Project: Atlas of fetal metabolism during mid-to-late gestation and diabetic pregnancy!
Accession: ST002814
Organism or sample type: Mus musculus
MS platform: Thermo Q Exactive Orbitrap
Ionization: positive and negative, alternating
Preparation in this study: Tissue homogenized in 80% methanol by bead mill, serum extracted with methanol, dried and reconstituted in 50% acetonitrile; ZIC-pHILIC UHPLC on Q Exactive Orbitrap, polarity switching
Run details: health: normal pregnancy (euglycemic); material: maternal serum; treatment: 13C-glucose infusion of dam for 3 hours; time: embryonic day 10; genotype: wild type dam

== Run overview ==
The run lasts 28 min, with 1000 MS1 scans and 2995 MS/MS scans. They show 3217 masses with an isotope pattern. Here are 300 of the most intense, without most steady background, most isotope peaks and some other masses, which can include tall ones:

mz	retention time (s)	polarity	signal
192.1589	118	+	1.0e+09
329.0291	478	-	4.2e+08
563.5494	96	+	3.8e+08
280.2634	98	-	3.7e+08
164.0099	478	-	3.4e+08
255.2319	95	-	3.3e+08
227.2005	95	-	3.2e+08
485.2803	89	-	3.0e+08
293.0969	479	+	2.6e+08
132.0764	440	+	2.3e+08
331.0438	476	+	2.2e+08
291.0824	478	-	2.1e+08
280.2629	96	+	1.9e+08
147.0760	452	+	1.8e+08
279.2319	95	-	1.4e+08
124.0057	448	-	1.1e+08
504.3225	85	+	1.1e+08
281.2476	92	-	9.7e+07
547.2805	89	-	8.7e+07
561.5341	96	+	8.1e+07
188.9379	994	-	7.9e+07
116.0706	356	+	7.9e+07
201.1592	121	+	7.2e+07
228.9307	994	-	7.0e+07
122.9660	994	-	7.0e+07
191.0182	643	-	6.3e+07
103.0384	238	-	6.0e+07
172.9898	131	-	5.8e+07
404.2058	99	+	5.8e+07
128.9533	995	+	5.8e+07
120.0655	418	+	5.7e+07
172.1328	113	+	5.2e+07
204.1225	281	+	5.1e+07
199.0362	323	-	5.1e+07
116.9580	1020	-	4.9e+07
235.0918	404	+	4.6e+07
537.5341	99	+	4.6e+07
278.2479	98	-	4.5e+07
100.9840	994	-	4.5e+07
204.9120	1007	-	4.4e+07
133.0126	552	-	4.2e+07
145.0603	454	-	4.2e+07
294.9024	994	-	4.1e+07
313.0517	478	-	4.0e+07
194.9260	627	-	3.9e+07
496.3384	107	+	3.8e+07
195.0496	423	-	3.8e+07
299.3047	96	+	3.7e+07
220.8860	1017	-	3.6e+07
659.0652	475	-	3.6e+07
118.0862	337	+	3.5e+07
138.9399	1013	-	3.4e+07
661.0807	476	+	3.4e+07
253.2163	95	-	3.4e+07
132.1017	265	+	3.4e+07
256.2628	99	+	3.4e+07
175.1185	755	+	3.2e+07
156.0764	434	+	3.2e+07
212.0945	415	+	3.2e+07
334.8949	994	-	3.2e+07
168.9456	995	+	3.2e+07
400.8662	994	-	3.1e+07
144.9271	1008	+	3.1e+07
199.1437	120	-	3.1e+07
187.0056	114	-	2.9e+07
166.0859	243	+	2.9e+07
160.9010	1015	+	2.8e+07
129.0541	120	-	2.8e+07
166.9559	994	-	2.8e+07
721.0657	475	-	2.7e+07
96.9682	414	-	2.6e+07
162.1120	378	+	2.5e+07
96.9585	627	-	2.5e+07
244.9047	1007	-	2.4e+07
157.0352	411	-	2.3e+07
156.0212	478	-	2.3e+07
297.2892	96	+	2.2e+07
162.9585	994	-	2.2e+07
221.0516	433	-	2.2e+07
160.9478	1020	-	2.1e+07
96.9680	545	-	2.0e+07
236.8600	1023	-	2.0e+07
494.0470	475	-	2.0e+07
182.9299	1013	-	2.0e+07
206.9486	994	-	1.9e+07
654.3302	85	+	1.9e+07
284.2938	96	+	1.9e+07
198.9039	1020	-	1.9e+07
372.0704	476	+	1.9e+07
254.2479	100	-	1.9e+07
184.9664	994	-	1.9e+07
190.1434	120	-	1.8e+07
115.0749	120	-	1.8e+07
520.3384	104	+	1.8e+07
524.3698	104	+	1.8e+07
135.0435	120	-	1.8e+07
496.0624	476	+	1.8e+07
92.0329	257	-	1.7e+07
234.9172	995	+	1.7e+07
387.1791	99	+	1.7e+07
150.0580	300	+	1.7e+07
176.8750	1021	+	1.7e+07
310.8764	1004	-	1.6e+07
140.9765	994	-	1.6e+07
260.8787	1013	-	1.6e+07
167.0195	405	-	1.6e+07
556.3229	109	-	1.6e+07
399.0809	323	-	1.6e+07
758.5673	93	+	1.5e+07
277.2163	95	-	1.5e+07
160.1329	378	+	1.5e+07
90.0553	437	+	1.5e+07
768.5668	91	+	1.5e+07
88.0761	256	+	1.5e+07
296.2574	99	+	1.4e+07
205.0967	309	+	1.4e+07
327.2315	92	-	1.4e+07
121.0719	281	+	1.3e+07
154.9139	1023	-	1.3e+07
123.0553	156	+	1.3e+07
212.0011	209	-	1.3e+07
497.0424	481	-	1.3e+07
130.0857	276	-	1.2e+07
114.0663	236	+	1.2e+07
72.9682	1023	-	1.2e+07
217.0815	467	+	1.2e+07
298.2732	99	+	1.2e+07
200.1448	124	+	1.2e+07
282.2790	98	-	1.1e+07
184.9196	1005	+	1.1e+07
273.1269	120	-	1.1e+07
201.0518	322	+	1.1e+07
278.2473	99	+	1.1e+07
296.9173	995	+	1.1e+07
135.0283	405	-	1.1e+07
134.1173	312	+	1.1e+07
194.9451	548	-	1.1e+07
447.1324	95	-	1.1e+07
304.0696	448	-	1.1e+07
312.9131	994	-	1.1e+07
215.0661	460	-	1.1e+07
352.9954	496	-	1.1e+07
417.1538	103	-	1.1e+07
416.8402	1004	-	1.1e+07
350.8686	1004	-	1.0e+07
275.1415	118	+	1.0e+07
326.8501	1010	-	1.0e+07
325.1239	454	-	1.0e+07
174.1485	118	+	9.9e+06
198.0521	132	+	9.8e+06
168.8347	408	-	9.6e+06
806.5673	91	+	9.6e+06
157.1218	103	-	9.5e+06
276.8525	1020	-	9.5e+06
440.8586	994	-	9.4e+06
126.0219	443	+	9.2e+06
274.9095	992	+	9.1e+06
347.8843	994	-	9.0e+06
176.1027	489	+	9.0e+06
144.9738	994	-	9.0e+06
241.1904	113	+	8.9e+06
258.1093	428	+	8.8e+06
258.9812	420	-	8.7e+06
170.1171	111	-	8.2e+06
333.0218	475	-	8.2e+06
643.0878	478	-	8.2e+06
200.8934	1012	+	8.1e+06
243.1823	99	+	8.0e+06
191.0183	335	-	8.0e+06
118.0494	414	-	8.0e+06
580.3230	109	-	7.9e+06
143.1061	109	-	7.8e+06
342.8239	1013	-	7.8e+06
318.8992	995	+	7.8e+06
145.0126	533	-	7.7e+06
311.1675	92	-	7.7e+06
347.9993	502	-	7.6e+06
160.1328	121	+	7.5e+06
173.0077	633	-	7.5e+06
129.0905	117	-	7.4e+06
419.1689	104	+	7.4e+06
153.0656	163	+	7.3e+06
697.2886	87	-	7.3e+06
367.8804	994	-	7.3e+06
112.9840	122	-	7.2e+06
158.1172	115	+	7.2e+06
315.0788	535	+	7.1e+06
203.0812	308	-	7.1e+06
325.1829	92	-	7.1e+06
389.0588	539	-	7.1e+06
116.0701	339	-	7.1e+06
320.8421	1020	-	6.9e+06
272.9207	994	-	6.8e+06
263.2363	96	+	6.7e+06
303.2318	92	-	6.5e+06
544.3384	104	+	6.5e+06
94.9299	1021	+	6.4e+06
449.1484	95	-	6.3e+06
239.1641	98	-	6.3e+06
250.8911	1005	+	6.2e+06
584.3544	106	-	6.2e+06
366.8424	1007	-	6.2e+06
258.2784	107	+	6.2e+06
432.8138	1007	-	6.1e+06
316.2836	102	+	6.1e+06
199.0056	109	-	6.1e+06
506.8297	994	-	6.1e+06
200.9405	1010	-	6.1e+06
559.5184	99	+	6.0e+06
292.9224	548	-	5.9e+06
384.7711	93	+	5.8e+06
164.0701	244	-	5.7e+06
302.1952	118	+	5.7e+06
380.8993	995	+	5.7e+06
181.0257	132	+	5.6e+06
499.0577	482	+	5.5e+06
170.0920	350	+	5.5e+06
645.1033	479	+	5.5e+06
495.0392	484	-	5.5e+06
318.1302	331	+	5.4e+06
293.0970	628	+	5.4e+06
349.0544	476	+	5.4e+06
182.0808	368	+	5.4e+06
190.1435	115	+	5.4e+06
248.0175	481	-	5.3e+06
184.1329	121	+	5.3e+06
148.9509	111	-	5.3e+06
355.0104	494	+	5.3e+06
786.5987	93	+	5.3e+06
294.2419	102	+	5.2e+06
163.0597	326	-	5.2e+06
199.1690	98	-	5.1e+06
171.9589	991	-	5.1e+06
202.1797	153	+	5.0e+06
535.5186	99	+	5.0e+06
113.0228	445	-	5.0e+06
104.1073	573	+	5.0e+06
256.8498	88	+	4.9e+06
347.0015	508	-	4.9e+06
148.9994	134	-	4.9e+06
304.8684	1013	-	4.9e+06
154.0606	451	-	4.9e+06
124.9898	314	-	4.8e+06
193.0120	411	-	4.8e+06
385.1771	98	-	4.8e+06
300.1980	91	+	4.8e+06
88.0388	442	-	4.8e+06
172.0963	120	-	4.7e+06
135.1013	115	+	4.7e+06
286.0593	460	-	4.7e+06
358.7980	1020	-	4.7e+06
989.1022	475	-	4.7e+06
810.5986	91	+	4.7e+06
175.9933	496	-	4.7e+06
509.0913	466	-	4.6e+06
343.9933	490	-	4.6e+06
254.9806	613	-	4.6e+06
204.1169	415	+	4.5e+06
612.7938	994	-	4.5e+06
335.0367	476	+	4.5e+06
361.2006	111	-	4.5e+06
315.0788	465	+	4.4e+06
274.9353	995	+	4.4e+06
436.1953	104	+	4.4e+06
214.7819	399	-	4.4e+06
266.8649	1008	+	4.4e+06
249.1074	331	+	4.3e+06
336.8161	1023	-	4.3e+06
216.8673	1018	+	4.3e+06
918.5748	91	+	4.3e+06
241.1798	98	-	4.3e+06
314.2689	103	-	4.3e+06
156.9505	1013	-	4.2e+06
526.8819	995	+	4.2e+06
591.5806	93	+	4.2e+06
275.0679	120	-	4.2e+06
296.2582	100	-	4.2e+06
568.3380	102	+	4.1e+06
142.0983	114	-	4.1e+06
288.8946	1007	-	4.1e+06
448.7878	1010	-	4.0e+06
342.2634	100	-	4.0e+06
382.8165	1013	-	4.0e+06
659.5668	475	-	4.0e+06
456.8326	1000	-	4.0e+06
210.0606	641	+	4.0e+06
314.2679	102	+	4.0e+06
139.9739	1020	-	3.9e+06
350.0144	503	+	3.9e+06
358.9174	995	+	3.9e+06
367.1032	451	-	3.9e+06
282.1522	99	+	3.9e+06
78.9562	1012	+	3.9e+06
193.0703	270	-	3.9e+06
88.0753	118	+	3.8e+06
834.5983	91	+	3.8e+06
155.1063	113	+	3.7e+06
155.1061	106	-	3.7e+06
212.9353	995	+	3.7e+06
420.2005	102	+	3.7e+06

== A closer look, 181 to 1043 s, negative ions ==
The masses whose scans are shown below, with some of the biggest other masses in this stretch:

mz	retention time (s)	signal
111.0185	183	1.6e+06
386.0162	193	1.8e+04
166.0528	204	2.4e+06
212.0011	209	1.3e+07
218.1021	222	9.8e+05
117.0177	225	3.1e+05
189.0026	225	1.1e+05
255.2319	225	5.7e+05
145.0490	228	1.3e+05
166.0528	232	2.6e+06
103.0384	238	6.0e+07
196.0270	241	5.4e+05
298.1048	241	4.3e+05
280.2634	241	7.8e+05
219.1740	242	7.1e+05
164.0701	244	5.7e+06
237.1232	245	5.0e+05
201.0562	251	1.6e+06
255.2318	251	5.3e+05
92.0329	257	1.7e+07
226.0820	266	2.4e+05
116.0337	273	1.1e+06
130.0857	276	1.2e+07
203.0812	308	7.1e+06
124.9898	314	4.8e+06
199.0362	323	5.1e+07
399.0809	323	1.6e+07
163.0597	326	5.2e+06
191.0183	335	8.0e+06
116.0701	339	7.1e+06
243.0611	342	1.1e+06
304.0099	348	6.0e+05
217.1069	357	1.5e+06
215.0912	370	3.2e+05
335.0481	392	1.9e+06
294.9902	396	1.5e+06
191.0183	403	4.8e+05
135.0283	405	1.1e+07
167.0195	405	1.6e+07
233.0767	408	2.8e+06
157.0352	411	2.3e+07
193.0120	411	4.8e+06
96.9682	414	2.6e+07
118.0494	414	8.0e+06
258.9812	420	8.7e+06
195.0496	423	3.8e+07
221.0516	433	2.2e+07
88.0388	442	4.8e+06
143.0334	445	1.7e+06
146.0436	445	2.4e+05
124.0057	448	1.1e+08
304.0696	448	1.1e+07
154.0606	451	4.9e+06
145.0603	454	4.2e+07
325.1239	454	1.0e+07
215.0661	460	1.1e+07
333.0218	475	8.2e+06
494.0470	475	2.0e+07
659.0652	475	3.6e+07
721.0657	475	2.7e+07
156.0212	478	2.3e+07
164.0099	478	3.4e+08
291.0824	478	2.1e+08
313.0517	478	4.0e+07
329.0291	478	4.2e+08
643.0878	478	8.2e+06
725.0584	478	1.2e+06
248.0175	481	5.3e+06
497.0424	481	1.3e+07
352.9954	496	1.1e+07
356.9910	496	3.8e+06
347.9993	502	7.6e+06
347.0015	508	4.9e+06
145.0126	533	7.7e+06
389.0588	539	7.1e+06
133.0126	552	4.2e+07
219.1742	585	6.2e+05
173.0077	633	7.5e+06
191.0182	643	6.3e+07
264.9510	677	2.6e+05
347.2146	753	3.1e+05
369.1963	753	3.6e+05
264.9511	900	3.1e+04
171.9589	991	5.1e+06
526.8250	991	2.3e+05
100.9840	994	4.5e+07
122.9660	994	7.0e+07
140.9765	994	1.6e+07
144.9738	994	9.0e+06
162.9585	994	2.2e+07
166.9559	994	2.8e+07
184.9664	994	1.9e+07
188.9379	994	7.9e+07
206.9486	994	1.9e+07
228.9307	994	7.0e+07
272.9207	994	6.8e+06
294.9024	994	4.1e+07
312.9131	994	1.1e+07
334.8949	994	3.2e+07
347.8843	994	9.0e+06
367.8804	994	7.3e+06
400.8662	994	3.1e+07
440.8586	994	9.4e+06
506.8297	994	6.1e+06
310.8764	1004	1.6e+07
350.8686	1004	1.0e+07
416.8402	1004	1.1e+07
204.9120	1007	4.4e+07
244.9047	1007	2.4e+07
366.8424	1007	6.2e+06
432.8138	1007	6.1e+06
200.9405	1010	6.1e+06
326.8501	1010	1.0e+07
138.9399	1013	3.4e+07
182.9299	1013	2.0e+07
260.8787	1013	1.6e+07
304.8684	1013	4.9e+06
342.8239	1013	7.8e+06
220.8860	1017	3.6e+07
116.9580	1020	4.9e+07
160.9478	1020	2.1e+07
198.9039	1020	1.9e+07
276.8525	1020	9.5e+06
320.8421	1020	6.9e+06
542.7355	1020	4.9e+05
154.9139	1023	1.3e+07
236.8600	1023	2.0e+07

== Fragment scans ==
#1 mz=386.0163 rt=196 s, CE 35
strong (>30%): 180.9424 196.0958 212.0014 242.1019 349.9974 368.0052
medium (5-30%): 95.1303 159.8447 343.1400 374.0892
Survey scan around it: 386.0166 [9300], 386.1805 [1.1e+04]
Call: Losses from the precursor: H2O to 368.0052, 2 H2O to 349.9974. No formula scored well. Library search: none. The spectrum may be mixed.

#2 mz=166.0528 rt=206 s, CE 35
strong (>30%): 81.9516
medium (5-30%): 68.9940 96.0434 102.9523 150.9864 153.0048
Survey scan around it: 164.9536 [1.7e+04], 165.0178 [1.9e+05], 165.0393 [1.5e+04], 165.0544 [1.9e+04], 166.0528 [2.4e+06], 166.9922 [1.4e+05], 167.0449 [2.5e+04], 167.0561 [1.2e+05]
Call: Reads as inorganic or metal-containing ion. A better scan would help confirm this. Confidence 0.78.

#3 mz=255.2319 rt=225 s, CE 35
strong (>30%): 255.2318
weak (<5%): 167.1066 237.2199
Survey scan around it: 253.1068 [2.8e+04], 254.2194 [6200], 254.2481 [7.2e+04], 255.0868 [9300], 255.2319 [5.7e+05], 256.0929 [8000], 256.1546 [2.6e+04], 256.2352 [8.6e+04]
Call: Best ion formula, uncertain: C16H31O2-.

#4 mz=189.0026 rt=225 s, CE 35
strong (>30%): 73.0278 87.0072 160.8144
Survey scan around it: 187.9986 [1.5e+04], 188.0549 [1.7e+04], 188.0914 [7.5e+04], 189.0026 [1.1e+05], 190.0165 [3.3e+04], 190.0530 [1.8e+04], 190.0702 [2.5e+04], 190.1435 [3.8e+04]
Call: Best ion formula, uncertain: C6H5O7-. Some main peaks are unassigned, so the spectrum may be mixed.

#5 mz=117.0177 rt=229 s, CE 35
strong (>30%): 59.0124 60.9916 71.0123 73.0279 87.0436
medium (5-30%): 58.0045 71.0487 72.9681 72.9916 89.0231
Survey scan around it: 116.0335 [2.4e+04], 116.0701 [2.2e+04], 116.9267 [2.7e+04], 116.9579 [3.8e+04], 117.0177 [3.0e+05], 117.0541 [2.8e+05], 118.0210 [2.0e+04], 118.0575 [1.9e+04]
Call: Losses from the precursor: CO2 to 73.0279, CH2O2 to 71.0123. No formula scored well. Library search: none. The spectrum may be mixed.

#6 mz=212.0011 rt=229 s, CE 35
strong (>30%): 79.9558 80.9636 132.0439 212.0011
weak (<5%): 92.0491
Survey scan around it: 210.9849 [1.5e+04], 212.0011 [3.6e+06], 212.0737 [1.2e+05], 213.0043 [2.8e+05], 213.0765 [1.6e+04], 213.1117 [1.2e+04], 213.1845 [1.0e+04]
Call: The ion is C8H6NO4S-. A better scan would help confirm this. Some main peaks are unassigned, so the spectrum may be mixed.

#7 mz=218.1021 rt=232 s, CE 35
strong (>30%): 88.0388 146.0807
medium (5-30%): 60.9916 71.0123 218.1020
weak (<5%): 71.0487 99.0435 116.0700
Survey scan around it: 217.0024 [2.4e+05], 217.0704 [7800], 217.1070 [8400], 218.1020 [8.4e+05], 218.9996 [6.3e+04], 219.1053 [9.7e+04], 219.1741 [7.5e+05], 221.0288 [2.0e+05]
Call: Best structure, with high confidence: pantothenic acid, CC(C)(CO)C(O)C(=O)NCCC(=O)O (C9H17NO5, [M-H]-).

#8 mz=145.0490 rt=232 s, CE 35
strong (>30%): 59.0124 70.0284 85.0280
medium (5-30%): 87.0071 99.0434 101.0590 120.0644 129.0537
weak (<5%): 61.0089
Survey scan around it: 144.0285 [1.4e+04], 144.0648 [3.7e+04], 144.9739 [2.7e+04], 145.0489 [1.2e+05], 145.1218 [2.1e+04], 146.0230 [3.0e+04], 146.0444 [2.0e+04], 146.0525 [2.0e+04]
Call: Losses from the precursor: CO2 to 101.0590, CH2O2 to 99.0434, C2H4O2 to 85.0280. No formula scored well. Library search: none.

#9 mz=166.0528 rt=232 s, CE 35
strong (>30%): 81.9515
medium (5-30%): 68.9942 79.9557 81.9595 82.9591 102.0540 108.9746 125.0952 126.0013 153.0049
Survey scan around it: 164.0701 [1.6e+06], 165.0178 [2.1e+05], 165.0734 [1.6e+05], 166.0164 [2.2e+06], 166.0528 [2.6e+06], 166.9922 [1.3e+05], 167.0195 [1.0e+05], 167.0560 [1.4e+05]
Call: Reads as inorganic or metal-containing ion. Confidence 0.80.

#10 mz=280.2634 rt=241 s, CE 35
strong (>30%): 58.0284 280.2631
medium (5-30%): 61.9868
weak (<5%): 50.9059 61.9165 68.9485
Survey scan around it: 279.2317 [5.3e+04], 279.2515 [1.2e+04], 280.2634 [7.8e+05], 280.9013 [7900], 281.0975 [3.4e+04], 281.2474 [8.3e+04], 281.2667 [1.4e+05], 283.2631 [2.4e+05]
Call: Best ion formula, uncertain: C18H34NO-.

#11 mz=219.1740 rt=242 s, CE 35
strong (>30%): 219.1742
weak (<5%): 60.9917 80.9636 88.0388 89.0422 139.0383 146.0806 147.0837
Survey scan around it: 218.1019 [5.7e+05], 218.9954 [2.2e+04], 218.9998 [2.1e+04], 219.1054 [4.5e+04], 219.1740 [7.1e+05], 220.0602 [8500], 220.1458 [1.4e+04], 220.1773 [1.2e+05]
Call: Best ion formula, uncertain: C15H23O-. A better scan would help confirm this.

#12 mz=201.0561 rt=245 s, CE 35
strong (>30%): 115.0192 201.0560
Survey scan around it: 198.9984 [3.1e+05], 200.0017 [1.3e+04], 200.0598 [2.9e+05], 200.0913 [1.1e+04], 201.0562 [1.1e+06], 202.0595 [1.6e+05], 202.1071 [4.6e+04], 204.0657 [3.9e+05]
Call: Best ion formula, uncertain: C12H9O3-. Confidence 0.89.

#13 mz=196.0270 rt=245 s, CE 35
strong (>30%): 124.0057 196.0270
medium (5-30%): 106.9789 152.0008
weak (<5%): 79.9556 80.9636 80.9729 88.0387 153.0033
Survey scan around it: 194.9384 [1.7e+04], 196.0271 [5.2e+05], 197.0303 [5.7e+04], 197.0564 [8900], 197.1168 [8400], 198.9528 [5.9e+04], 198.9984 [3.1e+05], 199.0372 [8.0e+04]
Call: C5H10NO5S-; most likely C5H11NO5S as [M-H]-. No structure assigned.

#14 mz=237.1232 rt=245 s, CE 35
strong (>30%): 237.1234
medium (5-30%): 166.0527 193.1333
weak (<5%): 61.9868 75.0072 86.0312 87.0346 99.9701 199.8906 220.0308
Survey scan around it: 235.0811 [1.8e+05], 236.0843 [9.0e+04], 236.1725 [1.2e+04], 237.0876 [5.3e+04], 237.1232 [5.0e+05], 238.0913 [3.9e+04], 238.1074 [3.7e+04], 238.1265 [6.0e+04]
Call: Best ion formula, uncertain: C12H17N2O3-. A better scan would help confirm this.

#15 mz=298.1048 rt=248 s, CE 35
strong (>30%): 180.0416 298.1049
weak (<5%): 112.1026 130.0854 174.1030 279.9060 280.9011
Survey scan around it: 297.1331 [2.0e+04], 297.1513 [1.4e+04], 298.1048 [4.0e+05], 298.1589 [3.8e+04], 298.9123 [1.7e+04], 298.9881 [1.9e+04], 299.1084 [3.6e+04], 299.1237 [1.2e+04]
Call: Ranked ion formulas (unconfirmed): C12H16N3O6- 0.10. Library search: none.

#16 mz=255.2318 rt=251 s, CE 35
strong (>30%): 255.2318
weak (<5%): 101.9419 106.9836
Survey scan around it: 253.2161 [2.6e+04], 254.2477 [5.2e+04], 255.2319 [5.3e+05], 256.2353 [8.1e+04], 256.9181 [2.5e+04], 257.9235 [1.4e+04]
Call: Best ion formula, uncertain: C16H31O2-. A better scan would help confirm this.

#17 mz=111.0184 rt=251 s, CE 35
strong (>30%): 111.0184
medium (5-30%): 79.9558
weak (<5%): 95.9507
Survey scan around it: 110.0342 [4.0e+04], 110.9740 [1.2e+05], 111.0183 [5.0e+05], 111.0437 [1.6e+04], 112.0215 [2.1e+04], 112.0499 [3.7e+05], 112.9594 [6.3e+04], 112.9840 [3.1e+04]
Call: Reads as inorganic or metal-containing ion. A better scan would help confirm this. Confidence 0.78.

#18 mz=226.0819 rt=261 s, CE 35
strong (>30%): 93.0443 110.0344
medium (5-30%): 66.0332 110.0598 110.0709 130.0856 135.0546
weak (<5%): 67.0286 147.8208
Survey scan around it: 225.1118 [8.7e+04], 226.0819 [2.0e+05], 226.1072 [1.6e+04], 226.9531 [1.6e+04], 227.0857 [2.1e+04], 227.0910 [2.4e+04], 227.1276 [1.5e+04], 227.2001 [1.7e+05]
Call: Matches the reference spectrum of Deoxycytidine. Formula C9H13N3O4, ion [M-H]-, structure C1(CO)OC(n2ccc(=N)nc2O)CC1O. (Pyrimidine nucleosides)

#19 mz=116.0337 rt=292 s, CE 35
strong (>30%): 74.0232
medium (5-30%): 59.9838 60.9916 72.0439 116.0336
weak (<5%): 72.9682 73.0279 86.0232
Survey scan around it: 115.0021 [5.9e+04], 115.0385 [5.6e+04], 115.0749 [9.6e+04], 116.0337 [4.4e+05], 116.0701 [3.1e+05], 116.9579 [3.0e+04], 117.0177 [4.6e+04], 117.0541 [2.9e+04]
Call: Losses from the precursor: C2H2O to 74.0232, CO2 to 72.0439. No formula scored well. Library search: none.

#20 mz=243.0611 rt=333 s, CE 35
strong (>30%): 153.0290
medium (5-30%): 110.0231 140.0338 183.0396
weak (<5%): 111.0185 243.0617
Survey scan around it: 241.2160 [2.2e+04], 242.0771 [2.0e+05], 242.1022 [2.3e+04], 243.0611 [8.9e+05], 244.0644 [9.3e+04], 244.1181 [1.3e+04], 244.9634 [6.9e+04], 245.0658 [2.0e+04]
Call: Neutral formula C9H12N2O6 ([M-H]-); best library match Pseudouridine, SMILES OCC1OC(c2cnc(O)nc2O)C(O)C1O. Belongs to Nucleosides, nucleotides, and analogues / Nucleoside and nucleotide analogues.

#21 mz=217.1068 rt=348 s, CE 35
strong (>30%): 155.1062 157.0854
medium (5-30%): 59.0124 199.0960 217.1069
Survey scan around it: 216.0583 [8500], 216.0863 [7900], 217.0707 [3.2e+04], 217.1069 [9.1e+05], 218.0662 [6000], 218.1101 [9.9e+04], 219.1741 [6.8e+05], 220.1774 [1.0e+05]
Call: Best ion formula, uncertain: C10H17O5-. This spectrum alone may not be enough to confirm it. Some main peaks are unassigned, so the spectrum may be mixed.

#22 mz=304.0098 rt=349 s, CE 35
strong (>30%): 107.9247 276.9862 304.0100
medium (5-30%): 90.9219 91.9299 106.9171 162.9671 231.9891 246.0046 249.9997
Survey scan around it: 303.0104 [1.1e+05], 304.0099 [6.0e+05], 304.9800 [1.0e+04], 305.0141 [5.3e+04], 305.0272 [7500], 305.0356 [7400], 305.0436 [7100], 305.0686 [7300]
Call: Reads as inorganic or metal-containing ion. Confidence 0.65.

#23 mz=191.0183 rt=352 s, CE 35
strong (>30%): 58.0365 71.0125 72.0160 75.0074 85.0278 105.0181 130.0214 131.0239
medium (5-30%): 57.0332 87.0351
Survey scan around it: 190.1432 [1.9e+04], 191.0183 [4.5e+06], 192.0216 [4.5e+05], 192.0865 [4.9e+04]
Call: Best ion formula, uncertain: C6H7O7-. A better scan would help confirm this. Some main peaks are unassigned, so the spectrum may be mixed.

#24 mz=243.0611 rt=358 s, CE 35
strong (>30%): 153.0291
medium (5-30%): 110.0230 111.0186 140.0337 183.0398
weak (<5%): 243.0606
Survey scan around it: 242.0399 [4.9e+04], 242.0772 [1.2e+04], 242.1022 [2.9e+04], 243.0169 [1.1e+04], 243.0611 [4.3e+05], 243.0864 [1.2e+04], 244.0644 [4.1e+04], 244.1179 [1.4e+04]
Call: Neutral formula C9H12N2O6 ([M-H]-); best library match Pseudouridine, SMILES OCC1OC(c2cnc(O)nc2O)C(O)C1O. (Nucleosides, nucleotides, and analogues / Nucleoside and nucleotide analogues)

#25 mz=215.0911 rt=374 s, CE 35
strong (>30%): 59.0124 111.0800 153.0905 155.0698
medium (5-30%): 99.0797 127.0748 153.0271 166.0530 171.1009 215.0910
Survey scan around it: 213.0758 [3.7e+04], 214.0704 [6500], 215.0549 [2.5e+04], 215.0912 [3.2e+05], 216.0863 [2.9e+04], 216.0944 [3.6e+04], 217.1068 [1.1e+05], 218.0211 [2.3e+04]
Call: Best ion formula, uncertain: C10H15O5-. This spectrum alone may not be enough to confirm it. Some main peaks are unassigned, so the spectrum may be mixed.

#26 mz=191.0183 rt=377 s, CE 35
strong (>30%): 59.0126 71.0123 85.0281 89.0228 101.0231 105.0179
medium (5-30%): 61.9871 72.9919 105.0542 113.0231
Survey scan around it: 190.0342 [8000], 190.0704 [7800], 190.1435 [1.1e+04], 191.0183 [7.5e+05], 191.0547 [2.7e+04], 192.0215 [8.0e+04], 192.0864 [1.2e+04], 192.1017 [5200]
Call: Best ion formula, uncertain: C6H7O7-. A better scan would help confirm this.

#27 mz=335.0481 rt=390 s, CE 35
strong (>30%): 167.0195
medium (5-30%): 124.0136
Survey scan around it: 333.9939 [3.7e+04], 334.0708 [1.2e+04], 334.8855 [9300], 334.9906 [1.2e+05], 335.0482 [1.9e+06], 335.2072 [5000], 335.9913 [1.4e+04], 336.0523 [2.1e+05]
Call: The ion is C10H7N8O6-. Confidence 0.92.

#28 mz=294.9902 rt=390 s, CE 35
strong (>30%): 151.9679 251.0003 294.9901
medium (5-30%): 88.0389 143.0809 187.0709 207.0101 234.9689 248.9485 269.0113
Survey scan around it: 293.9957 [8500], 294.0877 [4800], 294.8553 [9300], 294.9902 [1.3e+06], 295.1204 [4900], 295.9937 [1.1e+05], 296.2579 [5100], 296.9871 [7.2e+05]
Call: Losses from the precursor: CO2 to 251.0003. Ranked ion formulas (unconfirmed): C6H8N4O6PS- 0.16. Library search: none.

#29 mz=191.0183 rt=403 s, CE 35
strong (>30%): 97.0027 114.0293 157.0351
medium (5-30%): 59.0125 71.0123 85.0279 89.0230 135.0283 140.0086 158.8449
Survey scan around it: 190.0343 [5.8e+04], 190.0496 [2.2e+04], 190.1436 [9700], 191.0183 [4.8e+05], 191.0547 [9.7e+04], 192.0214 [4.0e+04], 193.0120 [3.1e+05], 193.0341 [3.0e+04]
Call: The ion is C6H7O7-. A better scan would help confirm this. Some main peaks are unassigned, so the spectrum may be mixed.

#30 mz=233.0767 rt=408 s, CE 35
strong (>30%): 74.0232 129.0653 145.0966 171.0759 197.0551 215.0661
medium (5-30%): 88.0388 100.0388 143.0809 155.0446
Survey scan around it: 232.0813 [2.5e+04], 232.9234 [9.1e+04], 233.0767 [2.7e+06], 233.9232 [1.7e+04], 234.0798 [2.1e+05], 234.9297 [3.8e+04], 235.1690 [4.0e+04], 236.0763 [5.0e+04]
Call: [M-H]- of C8H14N2O6; best candidate, uncertain: Ethylenediaminetriacetic acid, O=C(O)CNCCN(CC(=O)O)CC(=O)O.

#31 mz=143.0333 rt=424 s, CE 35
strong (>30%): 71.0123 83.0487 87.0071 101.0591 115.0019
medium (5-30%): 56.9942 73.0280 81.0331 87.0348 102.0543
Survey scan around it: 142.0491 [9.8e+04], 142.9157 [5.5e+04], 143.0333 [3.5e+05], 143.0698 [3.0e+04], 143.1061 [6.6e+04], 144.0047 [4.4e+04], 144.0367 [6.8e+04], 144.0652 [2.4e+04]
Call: Possibly a dimer of the ion at 71.0123. Losses from the precursor: C2H4 to 115.0019. No formula scored well. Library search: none.

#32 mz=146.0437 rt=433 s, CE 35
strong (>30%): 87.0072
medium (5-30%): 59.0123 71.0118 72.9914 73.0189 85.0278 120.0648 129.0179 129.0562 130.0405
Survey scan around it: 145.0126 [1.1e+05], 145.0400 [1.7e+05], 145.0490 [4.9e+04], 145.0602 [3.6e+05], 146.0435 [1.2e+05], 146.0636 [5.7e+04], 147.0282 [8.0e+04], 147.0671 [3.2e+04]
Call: Losses from the precursor: NH3 to 129.0179, C2H5NO2 to 71.0118. No formula scored well. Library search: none.

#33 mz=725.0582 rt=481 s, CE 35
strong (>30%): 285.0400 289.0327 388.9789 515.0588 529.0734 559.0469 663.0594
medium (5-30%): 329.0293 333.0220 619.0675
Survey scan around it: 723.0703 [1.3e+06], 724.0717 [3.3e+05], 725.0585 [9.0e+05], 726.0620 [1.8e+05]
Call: Ranked ion formulas (unconfirmed): C25H26O23P- 0.40. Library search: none.

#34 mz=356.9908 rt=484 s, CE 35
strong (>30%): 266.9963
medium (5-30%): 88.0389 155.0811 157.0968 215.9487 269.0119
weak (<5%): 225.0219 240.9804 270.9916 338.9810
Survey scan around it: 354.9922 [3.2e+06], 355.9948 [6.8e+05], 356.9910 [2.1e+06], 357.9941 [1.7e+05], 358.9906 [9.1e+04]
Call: Ranked ion formulas (unconfirmed): C7H10N4O9PS- 0.23. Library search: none.

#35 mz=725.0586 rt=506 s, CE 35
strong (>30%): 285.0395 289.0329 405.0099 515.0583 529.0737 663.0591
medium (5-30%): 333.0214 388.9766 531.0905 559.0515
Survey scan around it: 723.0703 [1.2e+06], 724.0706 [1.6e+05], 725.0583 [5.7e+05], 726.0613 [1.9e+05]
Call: Ranked ion formulas (unconfirmed): C25H26O23P- 0.42. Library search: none.

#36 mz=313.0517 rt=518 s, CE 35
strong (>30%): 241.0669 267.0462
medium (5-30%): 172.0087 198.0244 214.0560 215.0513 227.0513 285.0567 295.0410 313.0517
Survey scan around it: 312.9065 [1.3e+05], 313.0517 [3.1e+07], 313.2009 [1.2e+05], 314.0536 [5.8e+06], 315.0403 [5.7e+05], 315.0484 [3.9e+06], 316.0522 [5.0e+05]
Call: The ion is best explained as C8H13N2O11-.
Peaks: 172.0087: C2H6NO8- | 198.0244: C4H8NO8- | 214.0560: C5H12NO8- (C3HNO3 lost) | 215.0513: C4H11N2O8- (C4H2O3 lost) | 227.0513: C5H11N2O8- (C3H2O3 lost) | 241.0669: C6H13N2O8- (C2O3 lost) | 267.0462: C7H11N2O9- (CH2O2 lost) | 285.0567: C7H13N2O10- (CO lost) | 295.0410: C8H11N2O10- (H2O lost) | 313.0517: precursor

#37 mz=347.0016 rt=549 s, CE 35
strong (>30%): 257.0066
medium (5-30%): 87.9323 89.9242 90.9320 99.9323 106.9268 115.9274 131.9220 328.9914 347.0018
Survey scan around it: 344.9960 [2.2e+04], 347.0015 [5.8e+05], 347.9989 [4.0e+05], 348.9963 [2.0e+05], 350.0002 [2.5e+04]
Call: Reads as inorganic or metal-containing ion. Confidence 0.80.

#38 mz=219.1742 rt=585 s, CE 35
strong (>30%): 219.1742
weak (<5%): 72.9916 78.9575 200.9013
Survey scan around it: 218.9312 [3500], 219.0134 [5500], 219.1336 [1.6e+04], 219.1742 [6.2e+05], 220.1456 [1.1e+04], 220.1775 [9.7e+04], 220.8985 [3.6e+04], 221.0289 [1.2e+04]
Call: Best ion formula, uncertain: C15H23O-.

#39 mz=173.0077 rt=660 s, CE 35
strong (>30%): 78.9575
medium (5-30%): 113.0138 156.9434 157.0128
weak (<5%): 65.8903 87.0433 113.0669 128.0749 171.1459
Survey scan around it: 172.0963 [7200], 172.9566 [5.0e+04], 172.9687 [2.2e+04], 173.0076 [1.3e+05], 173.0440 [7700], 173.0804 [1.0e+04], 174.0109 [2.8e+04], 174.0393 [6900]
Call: Reads as inorganic or metal-containing ion. Confidence 0.80.

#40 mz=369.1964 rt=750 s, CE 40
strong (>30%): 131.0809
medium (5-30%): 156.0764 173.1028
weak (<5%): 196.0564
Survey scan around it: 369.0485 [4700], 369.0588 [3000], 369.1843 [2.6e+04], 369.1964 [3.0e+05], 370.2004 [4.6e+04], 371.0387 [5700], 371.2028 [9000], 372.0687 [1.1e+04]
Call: The ion is C12H26N8NaO4-. Another ion of the same compound would help confirm this. Confidence 0.98.
Peaks: 173.1028: C4H14N4NaO2-

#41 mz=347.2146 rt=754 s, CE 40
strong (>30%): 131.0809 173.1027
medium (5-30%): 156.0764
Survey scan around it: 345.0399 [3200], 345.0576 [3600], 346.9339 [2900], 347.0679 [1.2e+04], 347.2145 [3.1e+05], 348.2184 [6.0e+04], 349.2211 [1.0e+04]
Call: The ion is C12H27N8O4-. Confidence 1.00. Likely class: Carboxylic acids and derivatives.

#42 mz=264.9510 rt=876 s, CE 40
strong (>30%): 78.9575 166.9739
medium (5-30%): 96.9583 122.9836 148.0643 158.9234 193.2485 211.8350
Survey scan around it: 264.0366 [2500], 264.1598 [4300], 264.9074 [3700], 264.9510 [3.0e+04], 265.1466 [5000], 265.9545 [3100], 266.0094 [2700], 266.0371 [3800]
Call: The ion is C3H7O10P2-. Some main peaks are unassigned, so the spectrum may be mixed.

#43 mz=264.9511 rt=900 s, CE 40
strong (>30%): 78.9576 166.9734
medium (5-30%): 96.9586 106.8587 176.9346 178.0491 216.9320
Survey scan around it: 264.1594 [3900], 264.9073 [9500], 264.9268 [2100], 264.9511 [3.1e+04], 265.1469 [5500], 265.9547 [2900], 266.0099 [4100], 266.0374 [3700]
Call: The ion is C3H7O10P2-.

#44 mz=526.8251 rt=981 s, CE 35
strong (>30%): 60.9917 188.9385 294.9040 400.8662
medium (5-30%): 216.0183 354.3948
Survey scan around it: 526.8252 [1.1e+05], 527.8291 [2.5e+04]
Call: Reads as inorganic or metal-containing ion. Confidence 0.80.

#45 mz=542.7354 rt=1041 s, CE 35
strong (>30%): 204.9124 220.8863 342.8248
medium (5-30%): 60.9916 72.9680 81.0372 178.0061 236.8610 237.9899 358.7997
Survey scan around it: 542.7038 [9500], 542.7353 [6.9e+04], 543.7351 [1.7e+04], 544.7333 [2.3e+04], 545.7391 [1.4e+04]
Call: Reads as inorganic or metal-containing ion. Confidence 0.80.

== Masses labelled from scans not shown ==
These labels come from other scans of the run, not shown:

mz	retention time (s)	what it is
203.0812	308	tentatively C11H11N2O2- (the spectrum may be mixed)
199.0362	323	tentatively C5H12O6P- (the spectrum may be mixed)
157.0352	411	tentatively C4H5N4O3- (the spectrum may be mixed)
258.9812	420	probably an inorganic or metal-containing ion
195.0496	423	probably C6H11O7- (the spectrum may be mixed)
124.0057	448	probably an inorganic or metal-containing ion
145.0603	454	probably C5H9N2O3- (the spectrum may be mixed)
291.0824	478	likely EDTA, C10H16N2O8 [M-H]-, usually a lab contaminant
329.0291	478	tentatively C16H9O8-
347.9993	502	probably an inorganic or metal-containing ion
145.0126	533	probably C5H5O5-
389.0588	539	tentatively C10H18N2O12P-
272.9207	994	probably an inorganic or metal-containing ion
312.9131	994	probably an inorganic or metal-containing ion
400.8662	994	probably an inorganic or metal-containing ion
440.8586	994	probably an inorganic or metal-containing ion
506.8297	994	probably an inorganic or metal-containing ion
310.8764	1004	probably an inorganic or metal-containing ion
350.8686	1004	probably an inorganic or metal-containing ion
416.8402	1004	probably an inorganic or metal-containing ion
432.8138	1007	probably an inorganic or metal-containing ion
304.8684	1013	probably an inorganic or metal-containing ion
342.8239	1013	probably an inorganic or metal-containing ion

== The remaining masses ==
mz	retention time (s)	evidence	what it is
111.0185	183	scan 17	probably an inorganic or metal-containing ion
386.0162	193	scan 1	unassigned
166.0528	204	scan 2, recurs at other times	probably an inorganic or metal-containing ion (perhaps background, or a peak's tail)
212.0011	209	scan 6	probably C8H6NO4S- (the spectrum may be mixed)
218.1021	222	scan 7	likely pantothenic acid, C9H17NO5 [M-H]-
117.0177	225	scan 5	unassigned
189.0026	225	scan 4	tentatively C6H5O7- (the spectrum may be mixed)
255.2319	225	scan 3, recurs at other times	tentatively C16H31O2- (perhaps background, or a peak's tail)
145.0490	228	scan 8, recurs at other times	unassigned (perhaps background, or a peak's tail)
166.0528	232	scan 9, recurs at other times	probably an inorganic or metal-containing ion (perhaps background, or a peak's tail)
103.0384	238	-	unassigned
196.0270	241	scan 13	probably C5H11NO5S [M-H]-
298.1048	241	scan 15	unassigned
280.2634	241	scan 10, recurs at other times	tentatively C18H34NO- (perhaps background, or a peak's tail)
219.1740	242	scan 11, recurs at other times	tentatively C15H23O- (perhaps background, or a peak's tail)
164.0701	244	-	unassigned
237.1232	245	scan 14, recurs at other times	tentatively C12H17N2O3- (perhaps background, or a peak's tail)
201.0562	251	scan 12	tentatively C12H9O3-
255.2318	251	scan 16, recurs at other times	tentatively C16H31O2- (perhaps background, or a peak's tail)
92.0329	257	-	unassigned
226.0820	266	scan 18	putatively Deoxycytidine, C9H13N3O4 [M-H]-
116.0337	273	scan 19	unassigned
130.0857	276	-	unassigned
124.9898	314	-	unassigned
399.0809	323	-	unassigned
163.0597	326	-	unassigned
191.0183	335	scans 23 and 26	tentatively C6H7O7- (the spectrum may be mixed)
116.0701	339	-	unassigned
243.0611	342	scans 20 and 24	putatively Pseudouridine, C9H12N2O6 [M-H]-
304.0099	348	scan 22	probably an inorganic or metal-containing ion
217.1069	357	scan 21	tentatively C10H17O5- (the spectrum may be mixed)
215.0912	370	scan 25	tentatively C10H15O5- (the spectrum may be mixed)
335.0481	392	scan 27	C10H7N8O6-
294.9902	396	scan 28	unassigned
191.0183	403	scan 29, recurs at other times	probably C6H7O7- (the spectrum may be mixed) (perhaps background, or a peak's tail)
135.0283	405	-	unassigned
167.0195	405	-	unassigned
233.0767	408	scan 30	tentatively Ethylenediaminetriacetic acid, C8H14N2O6 [M-H]-
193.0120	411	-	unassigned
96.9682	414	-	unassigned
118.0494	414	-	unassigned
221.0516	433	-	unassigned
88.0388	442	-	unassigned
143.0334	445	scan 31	unassigned
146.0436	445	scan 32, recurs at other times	unassigned (perhaps background, or a peak's tail)
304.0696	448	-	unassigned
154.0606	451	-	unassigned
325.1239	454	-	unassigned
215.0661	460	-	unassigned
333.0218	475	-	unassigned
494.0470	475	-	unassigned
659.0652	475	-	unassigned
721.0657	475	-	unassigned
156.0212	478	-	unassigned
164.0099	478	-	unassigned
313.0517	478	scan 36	C8H13N2O11-
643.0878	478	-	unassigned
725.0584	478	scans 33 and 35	unassigned
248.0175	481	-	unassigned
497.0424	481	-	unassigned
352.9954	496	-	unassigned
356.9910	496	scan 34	unassigned
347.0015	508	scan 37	probably an inorganic or metal-containing ion
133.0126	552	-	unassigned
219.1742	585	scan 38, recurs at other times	tentatively C15H23O- (perhaps background, or a peak's tail)
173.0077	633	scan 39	probably an inorganic or metal-containing ion
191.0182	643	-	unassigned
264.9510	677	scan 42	probably C3H7O10P2- (the spectrum may be mixed)
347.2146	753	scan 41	C12H27N8O4-
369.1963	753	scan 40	probably C12H26N8NaO4-
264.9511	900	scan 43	probably C3H7O10P2-
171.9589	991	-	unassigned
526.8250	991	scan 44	probably an inorganic or metal-containing ion
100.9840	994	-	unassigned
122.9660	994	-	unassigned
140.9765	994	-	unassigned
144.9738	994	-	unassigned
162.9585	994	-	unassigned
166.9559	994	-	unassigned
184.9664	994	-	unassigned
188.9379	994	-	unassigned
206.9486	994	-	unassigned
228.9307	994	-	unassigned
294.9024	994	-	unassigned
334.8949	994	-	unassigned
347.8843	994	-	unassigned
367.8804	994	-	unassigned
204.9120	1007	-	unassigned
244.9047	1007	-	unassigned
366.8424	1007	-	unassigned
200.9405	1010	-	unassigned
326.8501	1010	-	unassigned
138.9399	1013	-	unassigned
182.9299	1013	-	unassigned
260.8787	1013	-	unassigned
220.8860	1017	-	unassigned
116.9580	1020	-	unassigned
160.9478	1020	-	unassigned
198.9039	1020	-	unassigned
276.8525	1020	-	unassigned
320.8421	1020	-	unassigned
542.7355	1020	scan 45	probably an inorganic or metal-containing ion
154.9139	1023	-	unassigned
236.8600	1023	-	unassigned